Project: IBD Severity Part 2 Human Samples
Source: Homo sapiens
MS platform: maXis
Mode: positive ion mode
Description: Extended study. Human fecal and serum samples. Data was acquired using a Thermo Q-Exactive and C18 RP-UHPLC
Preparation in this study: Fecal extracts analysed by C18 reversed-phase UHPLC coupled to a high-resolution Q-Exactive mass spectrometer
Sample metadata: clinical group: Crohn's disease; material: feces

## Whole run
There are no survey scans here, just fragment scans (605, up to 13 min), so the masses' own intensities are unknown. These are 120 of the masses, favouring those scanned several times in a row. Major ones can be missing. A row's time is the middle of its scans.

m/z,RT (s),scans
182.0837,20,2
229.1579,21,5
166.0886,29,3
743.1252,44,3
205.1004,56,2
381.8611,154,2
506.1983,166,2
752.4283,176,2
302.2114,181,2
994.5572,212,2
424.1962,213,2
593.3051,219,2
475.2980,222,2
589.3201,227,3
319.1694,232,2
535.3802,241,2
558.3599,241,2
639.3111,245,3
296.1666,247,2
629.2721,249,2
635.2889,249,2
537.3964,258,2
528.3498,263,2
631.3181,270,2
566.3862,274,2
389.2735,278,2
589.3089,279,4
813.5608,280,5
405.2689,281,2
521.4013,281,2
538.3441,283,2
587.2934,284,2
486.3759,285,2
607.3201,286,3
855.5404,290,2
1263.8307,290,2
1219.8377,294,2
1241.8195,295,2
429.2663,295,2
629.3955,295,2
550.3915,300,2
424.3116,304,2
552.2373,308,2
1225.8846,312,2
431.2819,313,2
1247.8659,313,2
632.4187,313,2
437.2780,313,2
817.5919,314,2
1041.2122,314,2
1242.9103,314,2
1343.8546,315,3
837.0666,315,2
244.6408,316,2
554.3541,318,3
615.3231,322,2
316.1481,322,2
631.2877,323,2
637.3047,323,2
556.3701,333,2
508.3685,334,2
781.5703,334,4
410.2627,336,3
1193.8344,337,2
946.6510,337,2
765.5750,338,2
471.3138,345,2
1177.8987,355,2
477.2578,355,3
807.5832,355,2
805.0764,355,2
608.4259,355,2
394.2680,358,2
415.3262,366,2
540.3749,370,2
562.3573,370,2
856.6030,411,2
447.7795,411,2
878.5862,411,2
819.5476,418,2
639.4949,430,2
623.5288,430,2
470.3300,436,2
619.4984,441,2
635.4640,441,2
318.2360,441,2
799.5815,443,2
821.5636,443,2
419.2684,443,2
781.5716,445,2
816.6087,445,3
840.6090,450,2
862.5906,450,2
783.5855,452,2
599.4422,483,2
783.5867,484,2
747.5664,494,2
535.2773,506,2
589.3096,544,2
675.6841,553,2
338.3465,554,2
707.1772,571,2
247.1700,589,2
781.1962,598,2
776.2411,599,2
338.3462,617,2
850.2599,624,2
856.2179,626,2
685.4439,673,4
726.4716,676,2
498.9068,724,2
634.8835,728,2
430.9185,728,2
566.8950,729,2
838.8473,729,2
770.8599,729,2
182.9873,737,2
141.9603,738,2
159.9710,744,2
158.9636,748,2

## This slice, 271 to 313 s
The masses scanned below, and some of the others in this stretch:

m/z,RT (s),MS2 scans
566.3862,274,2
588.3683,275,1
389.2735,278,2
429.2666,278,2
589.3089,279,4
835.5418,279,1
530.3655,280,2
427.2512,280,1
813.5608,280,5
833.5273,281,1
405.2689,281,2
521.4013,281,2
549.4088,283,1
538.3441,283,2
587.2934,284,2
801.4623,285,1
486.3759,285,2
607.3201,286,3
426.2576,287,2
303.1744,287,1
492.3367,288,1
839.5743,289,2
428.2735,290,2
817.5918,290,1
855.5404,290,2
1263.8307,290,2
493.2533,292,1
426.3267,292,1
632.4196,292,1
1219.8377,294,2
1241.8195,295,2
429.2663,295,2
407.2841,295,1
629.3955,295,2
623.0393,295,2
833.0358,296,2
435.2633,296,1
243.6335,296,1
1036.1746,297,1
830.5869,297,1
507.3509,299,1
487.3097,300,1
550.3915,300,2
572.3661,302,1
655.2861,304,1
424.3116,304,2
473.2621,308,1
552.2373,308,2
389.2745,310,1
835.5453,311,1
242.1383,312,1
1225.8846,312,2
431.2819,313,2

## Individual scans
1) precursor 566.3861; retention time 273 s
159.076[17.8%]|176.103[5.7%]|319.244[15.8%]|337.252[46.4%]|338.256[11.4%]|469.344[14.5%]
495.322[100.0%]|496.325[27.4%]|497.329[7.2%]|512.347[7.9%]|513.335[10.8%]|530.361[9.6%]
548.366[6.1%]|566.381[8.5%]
Citrulline-CA, CC(CCC(=O)NC(CCCNC(N)=O)C(=O)O)C1CCC2C3C(O)CC4CC(O)CCC4(C)C3CC(O)C12C or a close isomer (C30H51N3O7, [M+H]+).
Chance of each structure for C30H51N3O7 [M+H]+:
Citrulline-CA, CC(CCC(=O)NC(CCCNC(N)=O)C(=O)O)C1CCC2C3C(O)CC4CC(O)CCC4(C)C3CC(O)C12C: 0.36
other: 0.64
Peaks:
159.076: C6H11N2O3+
319.244: C17H35O5+
469.344: C29H45N2O3+
495.322: C30H43N2O4+
512.347: C30H46N3O4+ (loss of 3 H2O)
513.335: C30H45N2O5+ (loss of 2 H2O + NH3)
530.361: C30H48N3O5+ (loss of 2 H2O)
548.366: C30H50N3O6+ (loss of H2O)
566.381: precursor

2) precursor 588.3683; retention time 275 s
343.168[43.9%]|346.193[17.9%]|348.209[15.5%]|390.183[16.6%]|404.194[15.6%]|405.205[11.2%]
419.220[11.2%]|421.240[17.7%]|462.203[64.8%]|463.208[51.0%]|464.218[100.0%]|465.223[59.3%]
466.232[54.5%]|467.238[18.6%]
Appears at about the same time as scan 1, and the two masses fit one molecule, C30H51N3O7, as [M+H]+ there and [M+Na]+ here. The ion is then C30H51N3NaO7+.

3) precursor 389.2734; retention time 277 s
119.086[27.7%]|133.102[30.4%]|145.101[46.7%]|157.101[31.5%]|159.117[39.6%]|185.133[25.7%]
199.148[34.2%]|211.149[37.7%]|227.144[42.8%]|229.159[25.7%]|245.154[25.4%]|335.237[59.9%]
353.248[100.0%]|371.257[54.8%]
C24H37O4+; most likely C24H40O6 as [M+H-2H2O]+. No structure assigned. Class: Steroids and steroid derivatives.
Chance of each structure:
3beta,7alpha,12alpha-Trihydroxychol-5-en-24-oic Acid, CC(CCC(=O)O)C1CCC2C3C(O)C=C4CC(O)CCC4(C)C3CC(O)C12C as [M+H-H2O]+: 0.11
CC(CCC(=O)O)C1CCC2C3C(O)C(O)C4CC(O)CCC4(C)C3CC(O)C12C as [M+H-2H2O]+: 0.05
CC(CCC(=O)O)C1CCC2C3C(=O)C(O)C4CC(O)CCC4(C)C3CCC12C as [M+H-H2O]+: 0.04
other: 0.80
Peaks:
119.086: C9H11+
133.102: C10H13+
145.101: C11H13+
157.101: C12H13+
159.117: C12H15+
185.133: C14H17+
199.148: C15H19+
211.149: C16H19+
227.144: C16H19O+
229.159: C16H21O+
245.154: C16H21O2+
335.237: C24H31O+ (loss of 3 H2O)
353.248: C24H33O2+ (loss of 2 H2O)
371.257: C24H35O3+ (loss of H2O)

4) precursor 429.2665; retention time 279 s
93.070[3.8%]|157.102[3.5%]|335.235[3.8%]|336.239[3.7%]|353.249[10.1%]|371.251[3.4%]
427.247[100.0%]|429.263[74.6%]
Tentative composition C24H38NaO5+. This ion alone may not settle the call.

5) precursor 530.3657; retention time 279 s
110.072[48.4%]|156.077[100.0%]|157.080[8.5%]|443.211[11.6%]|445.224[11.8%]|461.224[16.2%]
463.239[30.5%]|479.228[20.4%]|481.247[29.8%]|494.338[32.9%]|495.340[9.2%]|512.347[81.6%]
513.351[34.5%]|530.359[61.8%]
[M+H]+ of C30H47N3O5; a weak lead is His-CDCA, CC(CCC(=O)NC(Cc1cnc[nH]1)C(=O)O)C1CCC2C3C(O)CC4CC(O)CCC4(C)C3CCC12C or something close to it. This scan alone may not settle the call.
Chance of each structure for C30H47N3O5 [M+H]+:
His-CDCA, CC(CCC(=O)NC(Cc1cnc[nH]1)C(=O)O)C1CCC2C3C(O)CC4CC(O)CCC4(C)C3CCC12C: 0.17
His-DCA, CC(CCC(=O)NC(Cc1cnc[nH]1)C(=O)O)C1CCC2C3CCC4CC(O)CCC4(C)C3CC(O)C12C: 0.03
other: 0.80
Peaks:
494.338: C30H44N3O3+ (loss of 2 H2O)
512.347: C30H46N3O4+ (loss of H2O)
530.359: precursor

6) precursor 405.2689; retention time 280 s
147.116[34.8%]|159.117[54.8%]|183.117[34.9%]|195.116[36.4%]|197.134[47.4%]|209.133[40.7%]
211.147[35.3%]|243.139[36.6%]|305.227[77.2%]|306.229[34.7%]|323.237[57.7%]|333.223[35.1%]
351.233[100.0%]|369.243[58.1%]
[M+H]+ of C24H36O5; probably 3a-7,12-diketo-cholanic-acid, CC(CCC(=O)O)C1CCC2C3C(=O)CC4CC(O)CCC4(C)C3CC(=O)C12C or a near isomer.
Chance of each structure for C24H36O5 [M+H]+:
3a-7,12-diketo-cholanic-acid, CC(CCC(=O)O)C1CCC2C3C(=O)CC4CC(O)CCC4(C)C3CC(=O)C12C: 0.44
CC(CCC(=O)O)C1CC(=O)C2=C3CCC4CC(O)CCC4(C)C3CC(O)C21C: 0.05
CC12CCC(O)CC1CC(=O)C1(C)C2CC(=O)C2(C)C(CCCC(=O)O)CCC21: 0.05
3alpha-Hydroxy-11,12-dioxo-5beta-cholan-24-oic Acid, CC(CCC(=O)O)C1CCC2C3CCC4CC(O)CCC4(C)C3C(=O)C(=O)C12C: 0.04
2beta,3beta-Dihydroxy-6-oxo-5alpha-chol-7-en-24-oic acid, CC(CCC(=O)O)C1CCC2C3=CC(=O)C4CC(O)C(O)CC4(C)C3CCC21C: 0.03
other: 0.39
Peaks:
147.116: C11H15+
159.117: C12H15+
183.117: C14H15+
195.116: C15H15+
209.133: C16H17+
211.147: C16H19+
243.139: C16H19O2+
323.237: C23H31O+
333.223: C24H29O+
351.233: C24H31O2+ (loss of 3 H2O)
369.243: C24H33O3+ (loss of 2 H2O)

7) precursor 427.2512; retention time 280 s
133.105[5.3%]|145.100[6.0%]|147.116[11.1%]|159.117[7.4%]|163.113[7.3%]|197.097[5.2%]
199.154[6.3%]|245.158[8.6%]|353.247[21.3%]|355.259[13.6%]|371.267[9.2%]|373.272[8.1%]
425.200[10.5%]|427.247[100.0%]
Elutes with scan 6, and the two masses fit one molecule, C24H36O5, as [M+H]+ there and [M+Na]+ here. So this ion is probably C24H36NaO5+.

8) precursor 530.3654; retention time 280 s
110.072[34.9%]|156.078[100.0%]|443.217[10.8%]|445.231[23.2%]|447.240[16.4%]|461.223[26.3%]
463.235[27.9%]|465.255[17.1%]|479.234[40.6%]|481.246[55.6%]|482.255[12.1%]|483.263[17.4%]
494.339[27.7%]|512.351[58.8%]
Tentative composition C30H48N3O5+. This scan alone may not settle the call.

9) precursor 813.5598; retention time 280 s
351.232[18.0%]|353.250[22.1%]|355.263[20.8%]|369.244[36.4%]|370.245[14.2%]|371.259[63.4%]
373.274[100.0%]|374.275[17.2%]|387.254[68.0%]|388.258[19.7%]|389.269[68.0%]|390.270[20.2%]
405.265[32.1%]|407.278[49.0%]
Tentative composition C48H77O10+.
Peaks:
353.250: C17H37O7+
355.263: C24H35O2+
371.259: C24H35O3+
373.274: C24H37O3+
387.254: C24H35O4+
389.269: C24H37O4+
405.265: C24H37O5+
407.278: C24H39O5+

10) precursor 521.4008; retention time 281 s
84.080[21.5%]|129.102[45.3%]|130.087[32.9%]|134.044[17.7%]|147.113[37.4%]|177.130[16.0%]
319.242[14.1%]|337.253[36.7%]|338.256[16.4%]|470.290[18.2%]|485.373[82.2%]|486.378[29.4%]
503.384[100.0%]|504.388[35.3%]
C30H53N2O5+; most likely C30H52N2O5 as [M+H]+. No structure assigned. Class: Steroids and steroid derivatives.
Chance of each structure for C30H52N2O5 [M+H]+:
CC(CCC(=O)NC(CCCCN)C(=O)O)C1CCC2C3C(O)CC4CCCCC4(C)C3CC(O)C12C (in silico): 0.14
Lys-DCA, CC(CCC(=O)NC(CCCCN)C(=O)O)C1CCC2C3CCC4CC(O)CCC4(C)C3CC(O)C12C: 0.07
CC(CCC(=O)NCCCCC(N)C(=O)O)C1CCC2C3C(O)CC4CC(O)CCC4(C)C3CCC12C (in silico): 0.05
other: 0.74
Peaks:
84.080: C5H10N+
129.102: C6H13N2O+
130.087: C6H12NO2+
134.044: C4H8NO4+
147.113: C6H15N2O2+
485.373: C30H49N2O3+ (loss of 2 H2O)
503.384: C30H51N2O4+ (loss of H2O)

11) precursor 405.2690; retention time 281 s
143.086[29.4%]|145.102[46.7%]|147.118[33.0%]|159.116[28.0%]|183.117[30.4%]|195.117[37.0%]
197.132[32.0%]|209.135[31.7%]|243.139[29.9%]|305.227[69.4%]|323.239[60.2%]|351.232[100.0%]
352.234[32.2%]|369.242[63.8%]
[M+H]+ of C24H36O5; probably 3a-7,12-diketo-cholanic-acid, CC(CCC(=O)O)C1CCC2C3C(=O)CC4CC(O)CCC4(C)C3CC(=O)C12C or a near isomer.
Chance of each structure for C24H36O5 [M+H]+:
3a-7,12-diketo-cholanic-acid, CC(CCC(=O)O)C1CCC2C3C(=O)CC4CC(O)CCC4(C)C3CC(=O)C12C: 0.44
CC(CCC(=O)O)C1CC(=O)C2=C3CCC4CC(O)CCC4(C)C3CC(O)C21C: 0.05
CC12CCC(O)CC1CC(=O)C1(C)C2CC(=O)C2(C)C(CCCC(=O)O)CCC21: 0.05
3alpha-Hydroxy-11,12-dioxo-5beta-cholan-24-oic Acid, CC(CCC(=O)O)C1CCC2C3CCC4CC(O)CCC4(C)C3C(=O)C(=O)C12C: 0.04
2beta,3beta-Dihydroxy-6-oxo-5alpha-chol-7-en-24-oic acid, CC(CCC(=O)O)C1CCC2C3=CC(=O)C4CC(O)C(O)CC4(C)C3CCC21C: 0.03
other: 0.39
Peaks:
143.086: C11H11+
145.102: C11H13+
159.116: C12H15+
183.117: C14H15+
195.117: C15H15+
197.132: C15H17+
243.139: C16H19O2+
323.239: C23H31O+
351.232: C24H31O2+ (loss of 3 H2O)
369.242: C24H33O3+ (loss of 2 H2O)

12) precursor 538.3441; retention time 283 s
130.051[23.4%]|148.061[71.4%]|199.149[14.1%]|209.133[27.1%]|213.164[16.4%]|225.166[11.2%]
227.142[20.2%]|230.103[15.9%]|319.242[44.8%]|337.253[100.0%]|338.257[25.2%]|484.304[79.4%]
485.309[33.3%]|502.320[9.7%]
[M+H]+ of C29H47NO8; probably Glu-CA, CC(CCC(=O)NC(CCC(=O)O)C(=O)O)C1CCC2C3C(O)CC4CC(O)CCC4(C)C3CC(O)C12C or a near isomer. Class: Steroids and steroid derivatives. This scan alone may not settle the call.
Chance of each structure for C29H47NO8 [M+H]+:
Glu-CA, CC(CCC(=O)NC(CCC(=O)O)C(=O)O)C1CCC2C3C(O)CC4CC(O)CCC4(C)C3CC(O)C12C: 0.34
other: 0.66
Peaks:
130.051: C5H8NO3+
148.061: C5H10NO4+
199.149: C15H19+
209.133: C16H17+
213.164: C16H21+
227.142: C16H19O+
230.103: C10H16NO5+
337.253: C17H37O6+
484.304: C29H42NO5+ (loss of 3 H2O)

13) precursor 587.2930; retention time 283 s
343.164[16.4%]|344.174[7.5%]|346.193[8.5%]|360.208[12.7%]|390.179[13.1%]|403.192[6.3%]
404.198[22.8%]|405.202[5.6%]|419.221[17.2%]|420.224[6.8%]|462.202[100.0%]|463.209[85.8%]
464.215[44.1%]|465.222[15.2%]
Tentative composition C33H39N4O6+.
Chance of each structure for C33H38N4O6 [M+H]+:
C=CC1=C(C)C(=O)NC1=CC1=NC(=Cc2[nH]c(CC3NC(=O)C(CC)=C3C)c(C)c2CCC(=O)O)C(CCC(=O)O)=C1C (in silico): 0.10
other: 0.90
Peaks:
344.174: C22H22N3O+
463.209: C28H31O6+

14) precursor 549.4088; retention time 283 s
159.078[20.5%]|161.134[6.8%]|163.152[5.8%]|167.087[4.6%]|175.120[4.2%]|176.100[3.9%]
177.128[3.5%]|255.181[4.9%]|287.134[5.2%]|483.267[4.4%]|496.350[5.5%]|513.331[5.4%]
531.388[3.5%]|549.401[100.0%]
[M+H]+ of C30H52N4O5; a weak lead is Arg-DCA, CC(CCC(=O)NC(CCCNC(=N)N)C(=O)O)C1CCC2C3CCC4CC(O)CCC4(C)C3CC(O)C12C or something close to it. This scan alone may not settle the call.
Peaks:
176.100: C6H14N3O3+
177.128: C12H17O+
255.181: C12H23N4O2+
496.350: C30H46N3O3+ (loss of 2 H2O + NH3)
531.388: C30H51N4O4+ (loss of H2O)
549.401: precursor

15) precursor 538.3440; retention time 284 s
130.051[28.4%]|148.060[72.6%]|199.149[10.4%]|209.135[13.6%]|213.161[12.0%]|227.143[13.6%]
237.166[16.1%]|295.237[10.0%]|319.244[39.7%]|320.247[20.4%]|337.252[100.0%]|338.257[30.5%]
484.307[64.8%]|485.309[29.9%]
Ion formula C29H48NO8+; adduct and structure open. Class: Steroids and steroid derivatives.
Peaks:
130.051: C5H8NO3+
148.060: C5H10NO4+
199.149: C15H19+
209.135: C9H21O5+
213.161: C16H21+
227.143: C16H19O+
237.166: C11H25O5+
319.244: C17H35O5+
484.307: C29H42NO5+ (loss of 3 H2O)

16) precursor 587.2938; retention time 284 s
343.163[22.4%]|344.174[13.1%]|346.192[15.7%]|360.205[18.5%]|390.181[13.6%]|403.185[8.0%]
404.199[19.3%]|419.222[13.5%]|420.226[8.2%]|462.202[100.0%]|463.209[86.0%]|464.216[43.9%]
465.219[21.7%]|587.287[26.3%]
Tentative composition C33H39N4O6+.
Chance of each structure for C33H38N4O6 [M+H]+:
C=CC1=C(C)C(=O)NC1=CC1=NC(=Cc2[nH]c(CC3NC(=O)C(CC)=C3C)c(C)c2CCC(=O)O)C(CCC(=O)O)=C1C (in silico): 0.10
other: 0.90
Peaks:
344.174: C22H22N3O+
360.205: C23H26N3O+
463.209: C28H31O6+
587.287: precursor

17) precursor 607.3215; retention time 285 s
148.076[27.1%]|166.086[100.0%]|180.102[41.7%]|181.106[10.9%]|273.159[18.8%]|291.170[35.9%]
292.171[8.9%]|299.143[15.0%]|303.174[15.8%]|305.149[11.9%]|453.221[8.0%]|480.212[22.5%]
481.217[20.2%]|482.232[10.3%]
Tentative composition C33H43N4O7+.
Peaks:
148.076: C9H10NO+
166.086: C9H12NO2+
180.102: C10H14NO2+
299.143: C22H19O+
303.174: C22H23O+
453.221: C27H33O6+
481.217: C28H33O7+

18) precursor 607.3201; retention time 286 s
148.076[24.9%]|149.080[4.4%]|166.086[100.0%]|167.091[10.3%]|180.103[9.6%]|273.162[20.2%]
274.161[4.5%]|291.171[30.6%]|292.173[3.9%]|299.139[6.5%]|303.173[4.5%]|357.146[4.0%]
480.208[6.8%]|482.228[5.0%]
Tentative composition C33H43N4O7+. This scan alone may not settle the call.
Peaks:
148.076: C9H10NO+
166.086: C9H12NO2+
180.103: C10H14NO2+
273.162: C21H21+
274.161: C13H24NO5+
303.173: C22H23O+
480.208: C26H30N3O6+

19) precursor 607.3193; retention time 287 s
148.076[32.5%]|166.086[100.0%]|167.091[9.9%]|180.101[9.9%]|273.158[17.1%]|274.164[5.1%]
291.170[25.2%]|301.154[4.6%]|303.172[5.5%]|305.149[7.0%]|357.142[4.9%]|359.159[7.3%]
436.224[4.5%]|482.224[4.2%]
C33H43N4O7+; most likely C33H42N4O7 as [M+H]+. No structure assigned.
Peaks:
148.076: C9H10NO+
166.086: C9H12NO2+
180.101: C10H14NO2+
273.158: C16H21N2O2+
482.224: C26H32N3O6+

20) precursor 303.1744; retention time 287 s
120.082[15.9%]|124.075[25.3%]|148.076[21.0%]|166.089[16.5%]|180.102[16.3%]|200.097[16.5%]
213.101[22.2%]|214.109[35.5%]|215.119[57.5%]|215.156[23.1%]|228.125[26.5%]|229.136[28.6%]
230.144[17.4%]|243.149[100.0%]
Tentative composition C17H23N2O3+. This scan alone may not settle the call.
Chance of each structure for C17H22N2O3 [M+H]+:
CCC1=C(C)C(=O)NC1=Cc1[nH]c(C)c(CCC(=O)O)c1C: 0.13
CCC1=C(CC)C(=Cc2[nH]cc(CCC(=O)O)c2C)NC1=O: 0.03
other: 0.84
Peaks:
120.082: C8H10N+
124.075: C7H10NO+
148.076: C9H10NO+
180.102: C10H14NO2+
213.101: C13H13N2O+ (loss of C4H10O2)
215.119: C13H15N2O+ (loss of C4H8O2)
243.149: C15H19N2O+ (loss of C2H4O2)

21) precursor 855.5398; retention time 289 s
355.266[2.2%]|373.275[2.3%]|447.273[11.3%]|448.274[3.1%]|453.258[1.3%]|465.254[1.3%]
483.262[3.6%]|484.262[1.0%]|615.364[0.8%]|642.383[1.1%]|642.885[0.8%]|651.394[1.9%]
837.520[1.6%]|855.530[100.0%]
Ion formula C48H80KO10+; adduct and structure open. This ion alone may not settle the call.
Peaks:
373.275: C24H37O3+
615.364: C34H56KO7+
651.394: C38H60KO6+
837.520: C48H78KO9+ (loss of H2O)
855.530: precursor

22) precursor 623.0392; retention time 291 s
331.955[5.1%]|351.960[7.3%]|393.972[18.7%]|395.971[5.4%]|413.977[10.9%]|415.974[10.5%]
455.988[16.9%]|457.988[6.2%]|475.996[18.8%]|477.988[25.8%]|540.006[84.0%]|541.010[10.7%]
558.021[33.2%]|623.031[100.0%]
Likely inorganic or metal-containing ion. This scan alone may not settle the call.

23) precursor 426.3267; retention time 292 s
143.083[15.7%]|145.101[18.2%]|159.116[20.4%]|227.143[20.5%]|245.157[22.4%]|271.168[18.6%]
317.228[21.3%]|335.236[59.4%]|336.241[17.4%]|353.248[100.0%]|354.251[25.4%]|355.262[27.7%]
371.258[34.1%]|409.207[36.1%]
Ion formula C24H44NO5+; adduct and structure open. Some main peaks are unassigned, so the spectrum may be mixed.

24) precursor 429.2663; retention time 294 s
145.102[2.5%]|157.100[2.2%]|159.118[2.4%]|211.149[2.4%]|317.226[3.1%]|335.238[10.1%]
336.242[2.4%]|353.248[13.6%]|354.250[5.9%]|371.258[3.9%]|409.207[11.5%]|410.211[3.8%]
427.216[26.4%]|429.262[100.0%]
Tentative composition C24H38NaO5+. This scan alone may not settle the call.

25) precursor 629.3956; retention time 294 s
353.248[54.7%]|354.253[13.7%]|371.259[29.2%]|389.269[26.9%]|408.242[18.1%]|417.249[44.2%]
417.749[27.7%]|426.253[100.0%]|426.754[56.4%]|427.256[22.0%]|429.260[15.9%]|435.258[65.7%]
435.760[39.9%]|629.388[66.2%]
Tentative composition C33H57O11+. This ion alone may not settle the call.

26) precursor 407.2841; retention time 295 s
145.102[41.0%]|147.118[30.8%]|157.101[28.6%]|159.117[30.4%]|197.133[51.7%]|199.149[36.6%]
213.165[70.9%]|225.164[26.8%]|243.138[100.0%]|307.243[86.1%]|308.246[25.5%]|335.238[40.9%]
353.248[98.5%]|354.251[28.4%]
Tentative composition C24H39O5+. This ion alone may not settle the call.
Peaks:
145.102: C11H13+
147.118: C11H15+
157.101: C12H13+
159.117: C12H15+
197.133: C15H17+
199.149: C15H19+
213.165: C16H21+
335.238: C24H31O+
353.248: C24H33O2+ (loss of 3 H2O)

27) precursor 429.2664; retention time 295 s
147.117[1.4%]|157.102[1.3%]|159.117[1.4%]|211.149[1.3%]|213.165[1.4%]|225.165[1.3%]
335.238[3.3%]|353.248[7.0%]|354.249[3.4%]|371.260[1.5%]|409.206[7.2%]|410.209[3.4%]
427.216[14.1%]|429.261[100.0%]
Ion formula C24H38NaO5+; adduct and structure open.

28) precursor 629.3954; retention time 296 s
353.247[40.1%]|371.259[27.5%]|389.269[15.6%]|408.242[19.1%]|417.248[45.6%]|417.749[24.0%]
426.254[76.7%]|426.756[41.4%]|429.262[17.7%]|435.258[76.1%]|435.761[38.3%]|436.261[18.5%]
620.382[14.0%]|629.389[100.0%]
C33H57O11+; most likely C33H56O11 as [M+H]+. No structure assigned. This ion alone may not settle the call.
Peaks:
353.247: C17H37O7+
389.269: C24H37O4+
417.248: C21H37O8+
435.258: C21H39O9+
629.389: precursor

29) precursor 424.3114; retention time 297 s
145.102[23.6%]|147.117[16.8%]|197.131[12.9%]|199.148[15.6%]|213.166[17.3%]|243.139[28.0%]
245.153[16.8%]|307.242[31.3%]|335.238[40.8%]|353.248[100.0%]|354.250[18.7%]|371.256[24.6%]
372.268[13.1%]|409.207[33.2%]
[M+NH4]+ of C24H38O5, probably 3-alpha-7-beta-12-keto, CC(CCC(=O)O)C1CCC2C3C(O)CC4CC(O)CCC4(C)C3CC(=O)C12C.
Chance of each structure for C24H38O5 [M+NH4]+:
3-alpha-7-beta-12-keto, CC(CCC(=O)O)C1CCC2C3C(O)CC4CC(O)CCC4(C)C3CC(=O)C12C: 0.72
CC(CCC(=O)O)C1CC(=O)C2C3CCC4CC(O)CCC4(C)C3CC(O)C12C: 0.03
other: 0.25
Peaks:
145.102: C11H13+
147.117: C11H15+
197.131: C15H17+
199.148: C15H19+
307.242: C23H31+
335.238: C24H31O+
353.248: C24H33O2+
371.256: C24H35O3+ (loss of 2 H2O + NH3)

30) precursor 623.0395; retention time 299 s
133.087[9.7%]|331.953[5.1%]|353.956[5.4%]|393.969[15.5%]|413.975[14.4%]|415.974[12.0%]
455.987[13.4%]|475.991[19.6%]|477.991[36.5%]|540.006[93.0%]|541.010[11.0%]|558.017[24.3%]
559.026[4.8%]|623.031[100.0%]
Likely inorganic or metal-containing ion. This scan alone may not settle the call.

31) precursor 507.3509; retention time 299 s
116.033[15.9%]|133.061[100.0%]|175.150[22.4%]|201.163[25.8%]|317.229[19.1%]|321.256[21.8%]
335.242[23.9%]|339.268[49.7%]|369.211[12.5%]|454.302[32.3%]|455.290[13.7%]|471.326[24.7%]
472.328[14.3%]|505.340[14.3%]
[M+H]+ of C28H46N2O6; a weak lead is Asn-UDCA, CC(CCC(=O)NC(CC(N)=O)C(=O)O)C1CCC2C3C(O)CC4CC(O)CCC4(C)C3CCC12C or something close to it. This scan alone may not settle the call.
Peaks:
116.033: C4H6NO3+
133.061: C4H9N2O3+
201.163: C15H21+
317.229: C17H33O5+
335.242: C17H35O6+
339.268: C24H35O+
455.290: C27H39N2O4+

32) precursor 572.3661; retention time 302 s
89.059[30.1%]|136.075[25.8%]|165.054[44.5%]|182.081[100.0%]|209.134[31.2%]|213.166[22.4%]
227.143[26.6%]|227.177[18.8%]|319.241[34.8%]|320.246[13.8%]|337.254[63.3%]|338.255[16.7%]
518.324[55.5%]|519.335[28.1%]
Tyr-CA, CC(CCC(=O)NC(Cc1ccc(O)cc1)C(=O)O)C1CCC2C3C(O)CC4CC(O)CCC4(C)C3CC(O)C12C or a close isomer (C33H49NO7, [M+H]+).
Chance of each structure for C33H49NO7 [M+H]+:
Tyr-CA, CC(CCC(=O)NC(Cc1ccc(O)cc1)C(=O)O)C1CCC2C3C(O)CC4CC(O)CCC4(C)C3CC(O)C12C: 0.40
CC(CCC(=O)NC(Cc1ccc(O)cc1)C(=O)O)C1C(O)CC2C3C(O)CC4CC(O)CCC4(C)C3CCC21C (in silico): 0.03
other: 0.57
Peaks:
136.075: C8H10NO+
165.054: C9H9O3+
182.081: C9H12NO3+
209.134: C16H17+
227.143: C16H19O+
227.177: C17H23+
319.241: C24H31+
518.324: C33H44NO4+ (loss of 3 H2O)
519.335: C30H47O7+ (loss of C3H3N)

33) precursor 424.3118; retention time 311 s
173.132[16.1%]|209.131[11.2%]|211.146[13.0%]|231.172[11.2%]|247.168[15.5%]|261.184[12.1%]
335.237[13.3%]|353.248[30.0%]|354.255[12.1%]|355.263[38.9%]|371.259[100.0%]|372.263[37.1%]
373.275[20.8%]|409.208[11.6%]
Tentative composition C24H42NO5+. This scan alone may not settle the call.
Peaks:
173.132: C13H17+
209.131: C16H17+
211.146: C16H19+
231.172: C16H23O+
247.168: C16H23O2+
261.184: C17H25O2+
335.237: C24H31O+
353.248: C24H33O2+
371.259: C24H35O3+ (loss of 2 H2O + NH3)

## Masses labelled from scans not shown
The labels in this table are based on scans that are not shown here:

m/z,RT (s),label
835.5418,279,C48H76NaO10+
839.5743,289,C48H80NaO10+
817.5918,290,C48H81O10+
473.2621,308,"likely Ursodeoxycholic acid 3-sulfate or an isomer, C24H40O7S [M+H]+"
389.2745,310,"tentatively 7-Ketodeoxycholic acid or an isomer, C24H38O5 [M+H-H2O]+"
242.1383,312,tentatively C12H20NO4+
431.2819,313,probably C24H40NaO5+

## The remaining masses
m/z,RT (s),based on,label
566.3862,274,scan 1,"Citrulline-CA or an isomer, C30H51N3O7 [M+H]+"
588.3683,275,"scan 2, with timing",probably [M+Na]+ of the molecule that gives 566.3862 (Citrulline-CA or an isomer)
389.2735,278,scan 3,probably C24H40O6 [M+H-2H2O]+
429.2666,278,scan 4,tentatively C24H38NaO5+
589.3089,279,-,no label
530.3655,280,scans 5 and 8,"tentatively His-CDCA or an isomer, C30H47N3O5 [M+H]+"
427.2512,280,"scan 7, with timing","probably [M+Na]+ of the molecule that gives 405.2689 (likely 3a-7,12-diketo-cholanic-acid or an isomer)"
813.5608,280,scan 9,tentatively C48H77O10+
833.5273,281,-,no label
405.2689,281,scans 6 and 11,"likely 3a-7,12-diketo-cholanic-acid or an isomer, C24H36O5 [M+H]+"
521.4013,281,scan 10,probably C30H52N2O5 [M+H]+
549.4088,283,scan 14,"tentatively Arg-DCA or an isomer, C30H52N4O5 [M+H]+"
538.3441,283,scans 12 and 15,"likely Glu-CA or an isomer, C29H47NO8 [M+H]+"
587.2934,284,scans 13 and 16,tentatively C33H39N4O6+
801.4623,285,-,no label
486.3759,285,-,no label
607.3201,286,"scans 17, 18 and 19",probably C33H42N4O7 [M+H]+
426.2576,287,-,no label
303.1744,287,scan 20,tentatively C17H23N2O3+
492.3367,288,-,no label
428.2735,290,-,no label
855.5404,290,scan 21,probably C48H80KO10+
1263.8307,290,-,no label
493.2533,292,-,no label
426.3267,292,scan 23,probably C24H44NO5+ (the spectrum may be mixed)
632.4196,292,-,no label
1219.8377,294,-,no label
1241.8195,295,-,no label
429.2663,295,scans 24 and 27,tentatively C24H38NaO5+
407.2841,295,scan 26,tentatively C24H39O5+
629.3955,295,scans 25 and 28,probably C33H56O11 [M+H]+
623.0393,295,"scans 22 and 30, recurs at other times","probably an inorganic or metal-containing ion (perhaps background, or a peak's tail)"
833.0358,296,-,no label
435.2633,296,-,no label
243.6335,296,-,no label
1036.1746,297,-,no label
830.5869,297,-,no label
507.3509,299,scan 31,"tentatively Asn-UDCA or an isomer, C28H46N2O6 [M+H]+"
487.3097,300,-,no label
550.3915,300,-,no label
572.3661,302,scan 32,"Tyr-CA or an isomer, C33H49NO7 [M+H]+"
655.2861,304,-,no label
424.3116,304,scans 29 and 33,"likely 3-alpha-7-beta-12-keto, C24H38O5 [M+NH4]+"
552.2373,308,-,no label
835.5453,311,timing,probably [2M+Na]+ of the molecule that gives 389.2745 (tentatively 7-Ketodeoxycholic acid or an isomer)
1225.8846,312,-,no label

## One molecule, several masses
- At 274 s, 2 masses probably come from one molecule, Citrulline-CA or an isomer (C30H51N3O7): 566.3862 [M+H]+ and 588.3683 [M+Na]+.
- At 281 s, 2 masses probably come from one molecule, likely 3a-7,12-diketo-cholanic-acid or an isomer (C24H36O5): 405.2689 [M+H]+ and 427.2512 [M+Na]+.
- At 310 s, 2 masses probably come from one molecule, tentatively 7-Ketodeoxycholic acid or an isomer (C24H38O5): 389.2745 [M+H-H2O]+ and 835.5453 [2M+Na]+.